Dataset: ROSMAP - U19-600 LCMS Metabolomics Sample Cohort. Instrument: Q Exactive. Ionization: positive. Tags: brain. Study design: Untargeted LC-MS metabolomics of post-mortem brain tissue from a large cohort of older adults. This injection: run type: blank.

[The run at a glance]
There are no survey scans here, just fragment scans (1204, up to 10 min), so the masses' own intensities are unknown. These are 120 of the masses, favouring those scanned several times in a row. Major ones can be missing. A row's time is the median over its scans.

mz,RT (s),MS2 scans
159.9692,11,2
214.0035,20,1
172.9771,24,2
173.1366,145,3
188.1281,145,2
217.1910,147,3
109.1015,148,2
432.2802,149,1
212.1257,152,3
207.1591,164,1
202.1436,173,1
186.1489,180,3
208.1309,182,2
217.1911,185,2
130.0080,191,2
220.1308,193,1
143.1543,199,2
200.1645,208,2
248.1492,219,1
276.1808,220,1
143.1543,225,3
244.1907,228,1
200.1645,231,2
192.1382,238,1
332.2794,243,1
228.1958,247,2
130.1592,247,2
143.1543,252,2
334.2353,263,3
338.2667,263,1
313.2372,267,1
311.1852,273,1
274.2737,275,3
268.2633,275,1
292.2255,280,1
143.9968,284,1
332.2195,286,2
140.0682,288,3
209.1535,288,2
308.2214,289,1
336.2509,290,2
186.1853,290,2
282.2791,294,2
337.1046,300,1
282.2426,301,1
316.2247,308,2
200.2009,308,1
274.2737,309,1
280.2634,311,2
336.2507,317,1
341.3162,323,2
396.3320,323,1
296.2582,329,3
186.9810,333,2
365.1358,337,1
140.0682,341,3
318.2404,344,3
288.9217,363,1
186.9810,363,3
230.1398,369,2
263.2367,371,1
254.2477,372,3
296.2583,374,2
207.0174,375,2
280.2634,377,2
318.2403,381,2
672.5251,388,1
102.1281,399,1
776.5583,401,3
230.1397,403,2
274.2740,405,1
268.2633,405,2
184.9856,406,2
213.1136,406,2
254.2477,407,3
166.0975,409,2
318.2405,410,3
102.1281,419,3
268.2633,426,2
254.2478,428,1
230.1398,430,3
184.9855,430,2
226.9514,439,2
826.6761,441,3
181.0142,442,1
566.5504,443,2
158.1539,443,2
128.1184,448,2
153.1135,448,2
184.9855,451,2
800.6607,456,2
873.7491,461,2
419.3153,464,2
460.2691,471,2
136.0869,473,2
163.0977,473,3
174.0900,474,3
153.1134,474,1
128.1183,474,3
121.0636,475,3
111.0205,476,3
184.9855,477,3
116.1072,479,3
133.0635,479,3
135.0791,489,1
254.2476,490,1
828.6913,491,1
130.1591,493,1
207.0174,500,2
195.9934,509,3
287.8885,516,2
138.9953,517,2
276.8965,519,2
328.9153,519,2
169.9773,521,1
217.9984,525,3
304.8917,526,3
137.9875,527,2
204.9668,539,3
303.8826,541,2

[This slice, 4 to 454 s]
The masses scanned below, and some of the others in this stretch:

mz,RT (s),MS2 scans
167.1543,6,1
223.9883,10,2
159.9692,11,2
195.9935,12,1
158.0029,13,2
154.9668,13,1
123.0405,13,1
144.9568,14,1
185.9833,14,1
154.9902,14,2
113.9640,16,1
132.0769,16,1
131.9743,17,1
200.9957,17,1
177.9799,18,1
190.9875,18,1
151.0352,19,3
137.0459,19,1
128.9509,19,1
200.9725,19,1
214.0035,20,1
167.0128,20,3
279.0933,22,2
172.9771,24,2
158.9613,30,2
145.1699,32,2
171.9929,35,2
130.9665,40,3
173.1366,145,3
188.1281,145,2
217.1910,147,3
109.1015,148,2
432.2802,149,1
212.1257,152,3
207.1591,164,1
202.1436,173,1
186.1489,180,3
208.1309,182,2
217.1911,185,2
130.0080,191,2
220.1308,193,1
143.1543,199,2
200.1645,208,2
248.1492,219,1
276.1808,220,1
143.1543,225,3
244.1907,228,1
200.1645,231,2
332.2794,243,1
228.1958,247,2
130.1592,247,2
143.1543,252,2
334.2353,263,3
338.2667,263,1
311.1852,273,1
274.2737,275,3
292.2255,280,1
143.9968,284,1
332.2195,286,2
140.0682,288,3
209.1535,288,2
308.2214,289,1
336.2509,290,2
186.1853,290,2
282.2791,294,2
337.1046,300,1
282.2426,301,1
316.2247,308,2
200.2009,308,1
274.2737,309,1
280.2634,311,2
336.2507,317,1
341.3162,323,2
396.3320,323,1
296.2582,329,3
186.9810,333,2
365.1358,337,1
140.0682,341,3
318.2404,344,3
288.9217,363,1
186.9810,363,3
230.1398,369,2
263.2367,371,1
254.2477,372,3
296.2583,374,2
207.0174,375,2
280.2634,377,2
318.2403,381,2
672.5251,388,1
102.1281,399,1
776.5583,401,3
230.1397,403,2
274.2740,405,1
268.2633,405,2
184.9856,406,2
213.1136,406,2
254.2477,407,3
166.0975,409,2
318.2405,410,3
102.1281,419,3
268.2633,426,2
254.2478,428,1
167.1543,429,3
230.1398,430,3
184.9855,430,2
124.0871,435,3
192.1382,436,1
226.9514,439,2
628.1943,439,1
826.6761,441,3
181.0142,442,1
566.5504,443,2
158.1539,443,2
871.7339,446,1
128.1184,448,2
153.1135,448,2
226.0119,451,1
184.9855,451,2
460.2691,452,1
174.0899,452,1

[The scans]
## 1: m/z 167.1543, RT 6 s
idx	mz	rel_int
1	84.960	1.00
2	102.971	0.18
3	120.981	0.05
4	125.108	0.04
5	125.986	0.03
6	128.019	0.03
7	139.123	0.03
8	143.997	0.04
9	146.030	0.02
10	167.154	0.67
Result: Tentative composition C10H19N2+. The call may need more than this one scan. Much of the strong signal is not assigned to this ion.

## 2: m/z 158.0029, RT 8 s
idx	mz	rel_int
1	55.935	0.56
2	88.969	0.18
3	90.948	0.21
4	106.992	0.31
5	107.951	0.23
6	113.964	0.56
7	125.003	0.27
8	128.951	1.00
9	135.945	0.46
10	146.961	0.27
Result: Likely inorganic or metal-containing ion.

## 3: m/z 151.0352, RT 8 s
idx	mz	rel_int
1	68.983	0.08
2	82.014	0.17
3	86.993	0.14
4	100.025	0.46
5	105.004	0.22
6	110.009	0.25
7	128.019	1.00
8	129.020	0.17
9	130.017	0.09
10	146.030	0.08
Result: Probably not a sample metabolite as such: magnesium adduct ion, MgC5H7N2O2+.

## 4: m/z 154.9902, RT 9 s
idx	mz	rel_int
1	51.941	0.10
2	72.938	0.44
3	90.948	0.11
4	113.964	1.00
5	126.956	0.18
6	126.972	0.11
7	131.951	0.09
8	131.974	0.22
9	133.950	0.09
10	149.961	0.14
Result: Likely inorganic or metal-containing ion.

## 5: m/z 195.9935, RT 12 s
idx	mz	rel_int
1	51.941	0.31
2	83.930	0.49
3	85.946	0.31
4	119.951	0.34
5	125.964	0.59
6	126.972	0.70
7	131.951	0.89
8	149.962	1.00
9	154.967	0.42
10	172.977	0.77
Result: Likely inorganic or metal-containing ion.

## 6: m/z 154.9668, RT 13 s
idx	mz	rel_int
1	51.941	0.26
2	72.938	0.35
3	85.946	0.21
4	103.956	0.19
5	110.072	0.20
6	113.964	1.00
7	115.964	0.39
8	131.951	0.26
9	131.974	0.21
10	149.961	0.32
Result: Likely inorganic or metal-containing ion.

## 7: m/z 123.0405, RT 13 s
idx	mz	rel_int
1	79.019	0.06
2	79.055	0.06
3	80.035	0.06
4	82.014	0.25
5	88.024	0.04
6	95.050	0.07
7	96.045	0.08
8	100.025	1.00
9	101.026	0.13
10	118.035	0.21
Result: Probably not a sample metabolite as such: magnesium adduct ion, MgC4H7N2O+.

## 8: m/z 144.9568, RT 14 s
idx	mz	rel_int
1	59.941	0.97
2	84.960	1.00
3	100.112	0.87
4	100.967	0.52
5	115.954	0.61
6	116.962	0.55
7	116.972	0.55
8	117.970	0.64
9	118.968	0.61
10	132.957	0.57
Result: Likely inorganic or metal-containing ion.

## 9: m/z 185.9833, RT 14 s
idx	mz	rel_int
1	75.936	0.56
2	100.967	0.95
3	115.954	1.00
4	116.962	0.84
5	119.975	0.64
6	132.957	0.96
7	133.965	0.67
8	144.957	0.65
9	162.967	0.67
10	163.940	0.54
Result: Likely inorganic or metal-containing ion.

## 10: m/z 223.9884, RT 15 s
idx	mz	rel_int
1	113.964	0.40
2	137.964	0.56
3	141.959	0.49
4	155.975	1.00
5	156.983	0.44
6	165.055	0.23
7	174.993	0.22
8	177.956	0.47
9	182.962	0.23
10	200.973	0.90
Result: Likely inorganic or metal-containing ion.

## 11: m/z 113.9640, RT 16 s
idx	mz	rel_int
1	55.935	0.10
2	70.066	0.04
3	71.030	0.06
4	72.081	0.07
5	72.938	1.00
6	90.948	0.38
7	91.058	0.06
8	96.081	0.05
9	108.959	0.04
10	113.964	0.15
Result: Probably not a sample metabolite as such: iron adduct ion, FeC2H4NO+.

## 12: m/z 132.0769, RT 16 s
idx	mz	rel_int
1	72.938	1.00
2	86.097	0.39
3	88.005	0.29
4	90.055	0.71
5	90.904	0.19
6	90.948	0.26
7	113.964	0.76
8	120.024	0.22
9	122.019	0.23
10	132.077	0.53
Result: Composition C4H10N3O2+; not identified further. Much of the strong signal is not assigned to this ion.

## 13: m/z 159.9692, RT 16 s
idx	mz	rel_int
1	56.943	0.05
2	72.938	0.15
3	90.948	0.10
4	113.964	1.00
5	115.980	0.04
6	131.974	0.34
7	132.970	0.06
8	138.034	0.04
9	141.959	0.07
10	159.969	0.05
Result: Likely inorganic or metal-containing ion.

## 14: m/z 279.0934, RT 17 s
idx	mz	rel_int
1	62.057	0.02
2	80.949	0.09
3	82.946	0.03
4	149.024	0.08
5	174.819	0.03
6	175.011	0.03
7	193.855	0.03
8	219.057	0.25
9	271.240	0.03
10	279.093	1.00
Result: Composition C18H16OP+; not identified further.

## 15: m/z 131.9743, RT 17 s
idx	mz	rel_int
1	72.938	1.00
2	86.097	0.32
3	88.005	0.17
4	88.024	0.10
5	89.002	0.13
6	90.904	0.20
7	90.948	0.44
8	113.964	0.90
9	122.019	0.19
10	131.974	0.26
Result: Probably not a sample metabolite as such: iron adduct ion, FeC2H6NO2+.

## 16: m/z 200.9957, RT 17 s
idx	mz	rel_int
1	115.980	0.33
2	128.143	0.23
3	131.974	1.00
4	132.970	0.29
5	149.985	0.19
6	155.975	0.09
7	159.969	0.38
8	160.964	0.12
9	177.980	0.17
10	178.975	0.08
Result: Likely inorganic or metal-containing ion.

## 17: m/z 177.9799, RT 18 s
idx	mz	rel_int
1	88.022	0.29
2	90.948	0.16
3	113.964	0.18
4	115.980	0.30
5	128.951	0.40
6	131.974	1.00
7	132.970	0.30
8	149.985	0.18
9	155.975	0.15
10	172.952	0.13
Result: Likely inorganic or metal-containing ion.

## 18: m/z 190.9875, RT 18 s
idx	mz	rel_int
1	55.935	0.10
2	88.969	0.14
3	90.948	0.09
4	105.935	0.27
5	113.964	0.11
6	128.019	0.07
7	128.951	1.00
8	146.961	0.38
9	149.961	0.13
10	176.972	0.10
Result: Likely inorganic or metal-containing ion.

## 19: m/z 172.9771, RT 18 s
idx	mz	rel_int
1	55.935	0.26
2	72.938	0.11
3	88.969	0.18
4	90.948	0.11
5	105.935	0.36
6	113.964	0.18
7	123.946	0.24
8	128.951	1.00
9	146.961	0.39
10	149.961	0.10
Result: Likely inorganic or metal-containing ion.

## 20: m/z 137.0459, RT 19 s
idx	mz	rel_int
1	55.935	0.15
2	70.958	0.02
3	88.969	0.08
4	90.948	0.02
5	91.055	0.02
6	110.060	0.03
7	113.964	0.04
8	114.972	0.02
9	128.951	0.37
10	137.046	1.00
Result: Composition C5H5N4O+; not identified further. A better scan would help confirm this.

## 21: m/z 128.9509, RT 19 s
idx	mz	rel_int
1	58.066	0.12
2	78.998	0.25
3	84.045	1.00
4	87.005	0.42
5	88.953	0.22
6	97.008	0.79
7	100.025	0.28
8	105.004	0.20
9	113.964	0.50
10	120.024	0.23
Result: Tentative composition C2H3Cl2O2+. The call may need more than this one scan. Much of the strong signal is not assigned to this ion.

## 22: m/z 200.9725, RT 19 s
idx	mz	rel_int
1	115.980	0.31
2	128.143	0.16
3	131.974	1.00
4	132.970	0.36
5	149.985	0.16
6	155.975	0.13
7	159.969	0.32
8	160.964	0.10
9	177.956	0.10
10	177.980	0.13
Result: Likely inorganic or metal-containing ion.

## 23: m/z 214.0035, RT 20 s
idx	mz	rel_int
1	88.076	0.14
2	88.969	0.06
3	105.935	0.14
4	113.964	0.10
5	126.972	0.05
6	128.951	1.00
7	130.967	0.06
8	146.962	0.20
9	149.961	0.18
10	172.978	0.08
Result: Likely inorganic or metal-containing ion.

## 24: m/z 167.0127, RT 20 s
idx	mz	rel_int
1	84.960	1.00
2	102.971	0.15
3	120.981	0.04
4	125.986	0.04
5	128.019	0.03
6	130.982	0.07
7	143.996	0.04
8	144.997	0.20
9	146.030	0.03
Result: Likely inorganic or metal-containing ion.

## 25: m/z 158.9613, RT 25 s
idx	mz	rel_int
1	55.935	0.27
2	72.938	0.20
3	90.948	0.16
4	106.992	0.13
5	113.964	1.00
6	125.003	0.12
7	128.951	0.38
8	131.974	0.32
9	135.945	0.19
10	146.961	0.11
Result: Likely salt cluster ion.

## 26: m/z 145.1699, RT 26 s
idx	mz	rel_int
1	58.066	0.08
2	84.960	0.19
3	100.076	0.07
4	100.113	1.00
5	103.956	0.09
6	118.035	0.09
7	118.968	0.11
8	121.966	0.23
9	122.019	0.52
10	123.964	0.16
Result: Likely formula C8H20N2 ([M+H]+, ion C8H21N2+). Much of the strong signal is not assigned to this ion.

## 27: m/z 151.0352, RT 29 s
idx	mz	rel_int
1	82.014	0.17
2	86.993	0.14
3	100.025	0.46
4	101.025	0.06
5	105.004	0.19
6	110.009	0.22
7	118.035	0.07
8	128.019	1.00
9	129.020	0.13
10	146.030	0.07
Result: Probably not a sample metabolite as such: magnesium adduct ion, MgC5H7N2O2+.

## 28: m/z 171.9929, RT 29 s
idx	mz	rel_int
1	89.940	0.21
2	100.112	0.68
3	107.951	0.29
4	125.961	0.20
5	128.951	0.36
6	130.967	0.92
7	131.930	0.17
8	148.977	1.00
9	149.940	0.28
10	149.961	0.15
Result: Likely inorganic or metal-containing ion.

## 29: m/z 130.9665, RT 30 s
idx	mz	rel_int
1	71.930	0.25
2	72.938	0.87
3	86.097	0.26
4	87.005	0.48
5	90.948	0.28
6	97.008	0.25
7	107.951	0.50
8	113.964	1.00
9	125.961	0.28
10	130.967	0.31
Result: Probably not a sample metabolite as such: iron adduct ion, FeC2H5NO2+.

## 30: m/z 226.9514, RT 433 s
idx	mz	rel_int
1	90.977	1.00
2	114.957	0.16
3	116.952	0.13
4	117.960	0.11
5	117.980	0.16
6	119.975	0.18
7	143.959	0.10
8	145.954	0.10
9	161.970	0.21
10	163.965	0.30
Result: Likely salt cluster ion.

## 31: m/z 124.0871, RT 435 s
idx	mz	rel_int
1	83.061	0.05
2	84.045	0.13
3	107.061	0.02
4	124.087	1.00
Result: Composition C6H10N3+; not identified further.

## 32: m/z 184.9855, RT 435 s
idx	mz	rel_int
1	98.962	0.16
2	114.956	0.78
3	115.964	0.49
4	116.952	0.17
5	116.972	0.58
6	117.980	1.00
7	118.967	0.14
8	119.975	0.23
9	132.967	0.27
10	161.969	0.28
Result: Likely inorganic or metal-containing ion. A better scan would help confirm this.

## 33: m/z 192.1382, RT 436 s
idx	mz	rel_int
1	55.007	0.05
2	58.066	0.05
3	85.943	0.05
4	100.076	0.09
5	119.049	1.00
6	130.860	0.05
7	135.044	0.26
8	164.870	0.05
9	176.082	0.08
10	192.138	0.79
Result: Composition C12H18NO+; not identified further. A better scan would help confirm this.
Peaks: 192.138 C12H18NO+ (precursor); 119.049 C8H7O+ (loss of C4H11N); 100.076 C5H10NO+ (loss of C7H8); 58.066 C3H8N+

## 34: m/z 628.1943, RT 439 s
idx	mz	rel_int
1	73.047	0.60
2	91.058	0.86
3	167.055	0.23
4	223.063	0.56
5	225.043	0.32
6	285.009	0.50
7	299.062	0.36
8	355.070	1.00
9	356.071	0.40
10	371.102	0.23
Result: Likely siloxane background ion.

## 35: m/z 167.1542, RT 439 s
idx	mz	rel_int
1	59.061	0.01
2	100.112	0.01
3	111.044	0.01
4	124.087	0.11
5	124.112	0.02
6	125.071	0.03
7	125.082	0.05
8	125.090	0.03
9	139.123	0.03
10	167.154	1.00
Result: Tentative composition C10H19N2+. A better scan would help confirm this.

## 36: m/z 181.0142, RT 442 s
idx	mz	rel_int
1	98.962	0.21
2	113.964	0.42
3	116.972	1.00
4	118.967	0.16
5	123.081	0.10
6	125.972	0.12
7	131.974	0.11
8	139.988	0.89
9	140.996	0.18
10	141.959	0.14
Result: Likely inorganic or metal-containing ion.

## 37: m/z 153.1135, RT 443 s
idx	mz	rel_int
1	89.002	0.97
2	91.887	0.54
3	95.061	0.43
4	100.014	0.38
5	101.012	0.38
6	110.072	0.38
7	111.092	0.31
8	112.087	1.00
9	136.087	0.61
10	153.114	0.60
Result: Tentative composition C7H13N4+.

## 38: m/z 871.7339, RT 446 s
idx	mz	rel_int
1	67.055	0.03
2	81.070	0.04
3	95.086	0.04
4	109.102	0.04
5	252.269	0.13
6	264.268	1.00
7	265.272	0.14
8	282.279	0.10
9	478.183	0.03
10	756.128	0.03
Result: Tentative composition C50H99N2O9+.
Peaks: 282.279 C18H36NO+; 264.268 C18H34N+; 252.269 C17H34N+; 109.102 C8H13+; 95.086 C7H11+; 81.070 C6H9+

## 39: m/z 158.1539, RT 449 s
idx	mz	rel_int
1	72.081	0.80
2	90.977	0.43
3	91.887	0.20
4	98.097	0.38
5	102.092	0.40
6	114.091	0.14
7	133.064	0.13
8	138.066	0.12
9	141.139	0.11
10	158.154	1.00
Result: Likely formula C9H19NO ([M+H]+, ion C9H20NO+). A better scan would help confirm this.
Peaks: 158.154 C9H20NO+ (precursor); 114.091 C6H12NO+ (loss of C3H8); 102.092 C5H12NO+ (loss of C4H8); 98.097 C6H12N+ (loss of C3H8O); 72.081 C4H10N+ (loss of C5H10O)

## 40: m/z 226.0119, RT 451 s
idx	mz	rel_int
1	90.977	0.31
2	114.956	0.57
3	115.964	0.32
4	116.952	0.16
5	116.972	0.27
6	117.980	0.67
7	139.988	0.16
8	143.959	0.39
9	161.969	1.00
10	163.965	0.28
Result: Likely inorganic or metal-containing ion.

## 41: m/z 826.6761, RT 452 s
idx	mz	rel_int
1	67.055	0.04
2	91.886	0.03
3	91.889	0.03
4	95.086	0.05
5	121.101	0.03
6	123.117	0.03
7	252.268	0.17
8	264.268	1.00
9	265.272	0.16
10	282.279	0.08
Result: Likely the lipid HexCer 42:2;O3 (C48H91NO9, [M+H]+).
Peaks: 264.268 C18H34N+; 252.268 C17H34N+; 95.086 C7H11+

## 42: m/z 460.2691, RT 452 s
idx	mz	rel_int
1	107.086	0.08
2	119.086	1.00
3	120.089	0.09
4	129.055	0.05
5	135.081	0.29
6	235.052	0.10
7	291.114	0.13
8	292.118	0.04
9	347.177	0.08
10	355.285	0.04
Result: Tentative composition C26H38NO6+. A better scan would help confirm this.
Peaks: 135.081 C9H11O+; 129.055 C6H9O3+; 119.086 C9H11+; 107.086 C8H11+

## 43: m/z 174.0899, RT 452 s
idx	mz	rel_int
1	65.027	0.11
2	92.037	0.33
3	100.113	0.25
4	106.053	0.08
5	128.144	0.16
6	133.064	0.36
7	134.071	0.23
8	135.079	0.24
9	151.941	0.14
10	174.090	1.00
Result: No confident formula. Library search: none.

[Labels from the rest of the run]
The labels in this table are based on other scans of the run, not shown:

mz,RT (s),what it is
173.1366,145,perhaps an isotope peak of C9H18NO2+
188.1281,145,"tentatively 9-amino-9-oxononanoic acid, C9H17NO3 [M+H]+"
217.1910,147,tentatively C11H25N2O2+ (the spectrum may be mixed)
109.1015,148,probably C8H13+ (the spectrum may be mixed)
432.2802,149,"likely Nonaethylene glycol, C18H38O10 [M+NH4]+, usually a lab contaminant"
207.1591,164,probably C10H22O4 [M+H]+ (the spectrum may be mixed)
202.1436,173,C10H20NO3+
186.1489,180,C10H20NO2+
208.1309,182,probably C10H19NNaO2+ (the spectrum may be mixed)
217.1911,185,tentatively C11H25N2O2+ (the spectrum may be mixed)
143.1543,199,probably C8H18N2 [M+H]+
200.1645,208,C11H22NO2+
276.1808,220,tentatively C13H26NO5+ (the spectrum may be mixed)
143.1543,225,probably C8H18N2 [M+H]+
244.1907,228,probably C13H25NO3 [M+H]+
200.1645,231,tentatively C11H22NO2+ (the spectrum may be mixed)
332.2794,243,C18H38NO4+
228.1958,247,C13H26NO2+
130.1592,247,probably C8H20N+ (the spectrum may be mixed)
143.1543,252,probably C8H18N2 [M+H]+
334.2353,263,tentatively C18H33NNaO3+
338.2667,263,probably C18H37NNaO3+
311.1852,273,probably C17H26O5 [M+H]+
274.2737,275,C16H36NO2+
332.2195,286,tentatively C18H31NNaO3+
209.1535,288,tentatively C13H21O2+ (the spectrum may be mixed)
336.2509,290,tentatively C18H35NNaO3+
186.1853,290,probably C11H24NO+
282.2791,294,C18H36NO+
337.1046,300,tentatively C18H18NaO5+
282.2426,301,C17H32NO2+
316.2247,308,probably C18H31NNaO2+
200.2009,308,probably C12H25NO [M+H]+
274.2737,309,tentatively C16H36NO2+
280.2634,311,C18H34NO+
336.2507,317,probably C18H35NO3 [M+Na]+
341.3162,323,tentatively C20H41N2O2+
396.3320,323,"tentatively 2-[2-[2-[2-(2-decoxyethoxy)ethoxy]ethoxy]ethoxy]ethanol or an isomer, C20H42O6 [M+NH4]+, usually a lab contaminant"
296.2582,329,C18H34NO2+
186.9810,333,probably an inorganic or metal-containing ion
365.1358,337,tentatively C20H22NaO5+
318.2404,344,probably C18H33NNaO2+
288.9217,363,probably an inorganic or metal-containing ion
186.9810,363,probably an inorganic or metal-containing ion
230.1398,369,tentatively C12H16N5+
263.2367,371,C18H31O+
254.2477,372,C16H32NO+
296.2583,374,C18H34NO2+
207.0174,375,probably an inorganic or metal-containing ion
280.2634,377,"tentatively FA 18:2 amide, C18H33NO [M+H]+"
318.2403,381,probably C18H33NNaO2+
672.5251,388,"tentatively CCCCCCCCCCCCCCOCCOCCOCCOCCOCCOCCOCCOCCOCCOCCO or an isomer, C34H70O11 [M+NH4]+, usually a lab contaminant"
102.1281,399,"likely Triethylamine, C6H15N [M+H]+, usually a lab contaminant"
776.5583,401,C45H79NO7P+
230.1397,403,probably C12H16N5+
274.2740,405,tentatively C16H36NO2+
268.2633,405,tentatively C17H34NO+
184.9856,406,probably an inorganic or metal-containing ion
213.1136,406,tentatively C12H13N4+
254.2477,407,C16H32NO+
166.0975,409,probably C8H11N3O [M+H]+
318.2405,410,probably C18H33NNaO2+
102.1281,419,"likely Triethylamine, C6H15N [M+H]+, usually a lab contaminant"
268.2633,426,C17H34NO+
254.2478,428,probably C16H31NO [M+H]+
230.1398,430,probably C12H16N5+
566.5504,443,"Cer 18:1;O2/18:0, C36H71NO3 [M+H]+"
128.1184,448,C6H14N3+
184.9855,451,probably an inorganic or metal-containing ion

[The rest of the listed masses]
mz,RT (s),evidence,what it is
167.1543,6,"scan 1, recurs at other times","tentatively C10H19N2+ (the spectrum may be mixed) (perhaps background, or a peak's tail)"
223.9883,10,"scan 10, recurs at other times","probably an inorganic or metal-containing ion (perhaps background, or a peak's tail)"
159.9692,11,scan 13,probably an inorganic or metal-containing ion
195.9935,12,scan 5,probably an inorganic or metal-containing ion
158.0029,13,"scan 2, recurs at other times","probably an inorganic or metal-containing ion (perhaps background, or a peak's tail)"
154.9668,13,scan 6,probably an inorganic or metal-containing ion
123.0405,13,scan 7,probably a magnesium adduct ion
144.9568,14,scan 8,probably an inorganic or metal-containing ion
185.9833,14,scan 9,probably an inorganic or metal-containing ion
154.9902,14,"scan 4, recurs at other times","probably an inorganic or metal-containing ion (perhaps background, or a peak's tail)"
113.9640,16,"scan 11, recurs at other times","probably an iron adduct ion (perhaps background, or a peak's tail)"
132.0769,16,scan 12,probably C4H10N3O2+ (the spectrum may be mixed)
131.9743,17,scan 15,probably an iron adduct ion
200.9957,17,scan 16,probably an inorganic or metal-containing ion
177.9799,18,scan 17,probably an inorganic or metal-containing ion
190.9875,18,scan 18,probably an inorganic or metal-containing ion
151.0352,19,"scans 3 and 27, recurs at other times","probably a magnesium adduct ion (perhaps background, or a peak's tail)"
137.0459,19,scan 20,probably C5H5N4O+
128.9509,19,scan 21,tentatively C2H3Cl2O2+ (the spectrum may be mixed)
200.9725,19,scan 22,probably an inorganic or metal-containing ion
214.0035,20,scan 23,probably an inorganic or metal-containing ion
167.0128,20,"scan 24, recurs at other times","probably an inorganic or metal-containing ion (perhaps background, or a peak's tail)"
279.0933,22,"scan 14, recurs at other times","probably C18H16OP+ (perhaps background, or a peak's tail)"
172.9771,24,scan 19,probably an inorganic or metal-containing ion
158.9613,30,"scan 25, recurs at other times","probably a salt cluster ion (perhaps background, or a peak's tail)"
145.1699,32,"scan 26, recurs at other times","probably C8H20N2 [M+H]+ (the spectrum may be mixed) (perhaps background, or a peak's tail)"
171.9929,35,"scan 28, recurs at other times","probably an inorganic or metal-containing ion (perhaps background, or a peak's tail)"
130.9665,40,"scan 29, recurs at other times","probably an iron adduct ion (perhaps background, or a peak's tail)"
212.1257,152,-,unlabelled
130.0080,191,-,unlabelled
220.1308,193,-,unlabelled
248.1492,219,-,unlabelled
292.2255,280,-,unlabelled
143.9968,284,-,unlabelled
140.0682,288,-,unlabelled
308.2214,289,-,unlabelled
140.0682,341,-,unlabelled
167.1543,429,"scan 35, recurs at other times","tentatively C10H19N2+ (perhaps background, or a peak's tail)"
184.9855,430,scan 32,probably an inorganic or metal-containing ion
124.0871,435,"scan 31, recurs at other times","probably C6H10N3+ (perhaps background, or a peak's tail)"
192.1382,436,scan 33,probably C12H18NO+
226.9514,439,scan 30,probably a salt cluster ion
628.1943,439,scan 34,probably a siloxane background ion
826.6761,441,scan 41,"likely HexCer 42:2;O3, C48H91NO9 [M+H]+"
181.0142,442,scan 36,probably an inorganic or metal-containing ion
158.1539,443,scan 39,probably C9H19NO [M+H]+
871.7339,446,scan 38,tentatively C50H99N2O9+
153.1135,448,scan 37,tentatively C7H13N4+
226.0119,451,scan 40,probably an inorganic or metal-containing ion
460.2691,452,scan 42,tentatively C26H38NO6+
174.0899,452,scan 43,unlabelled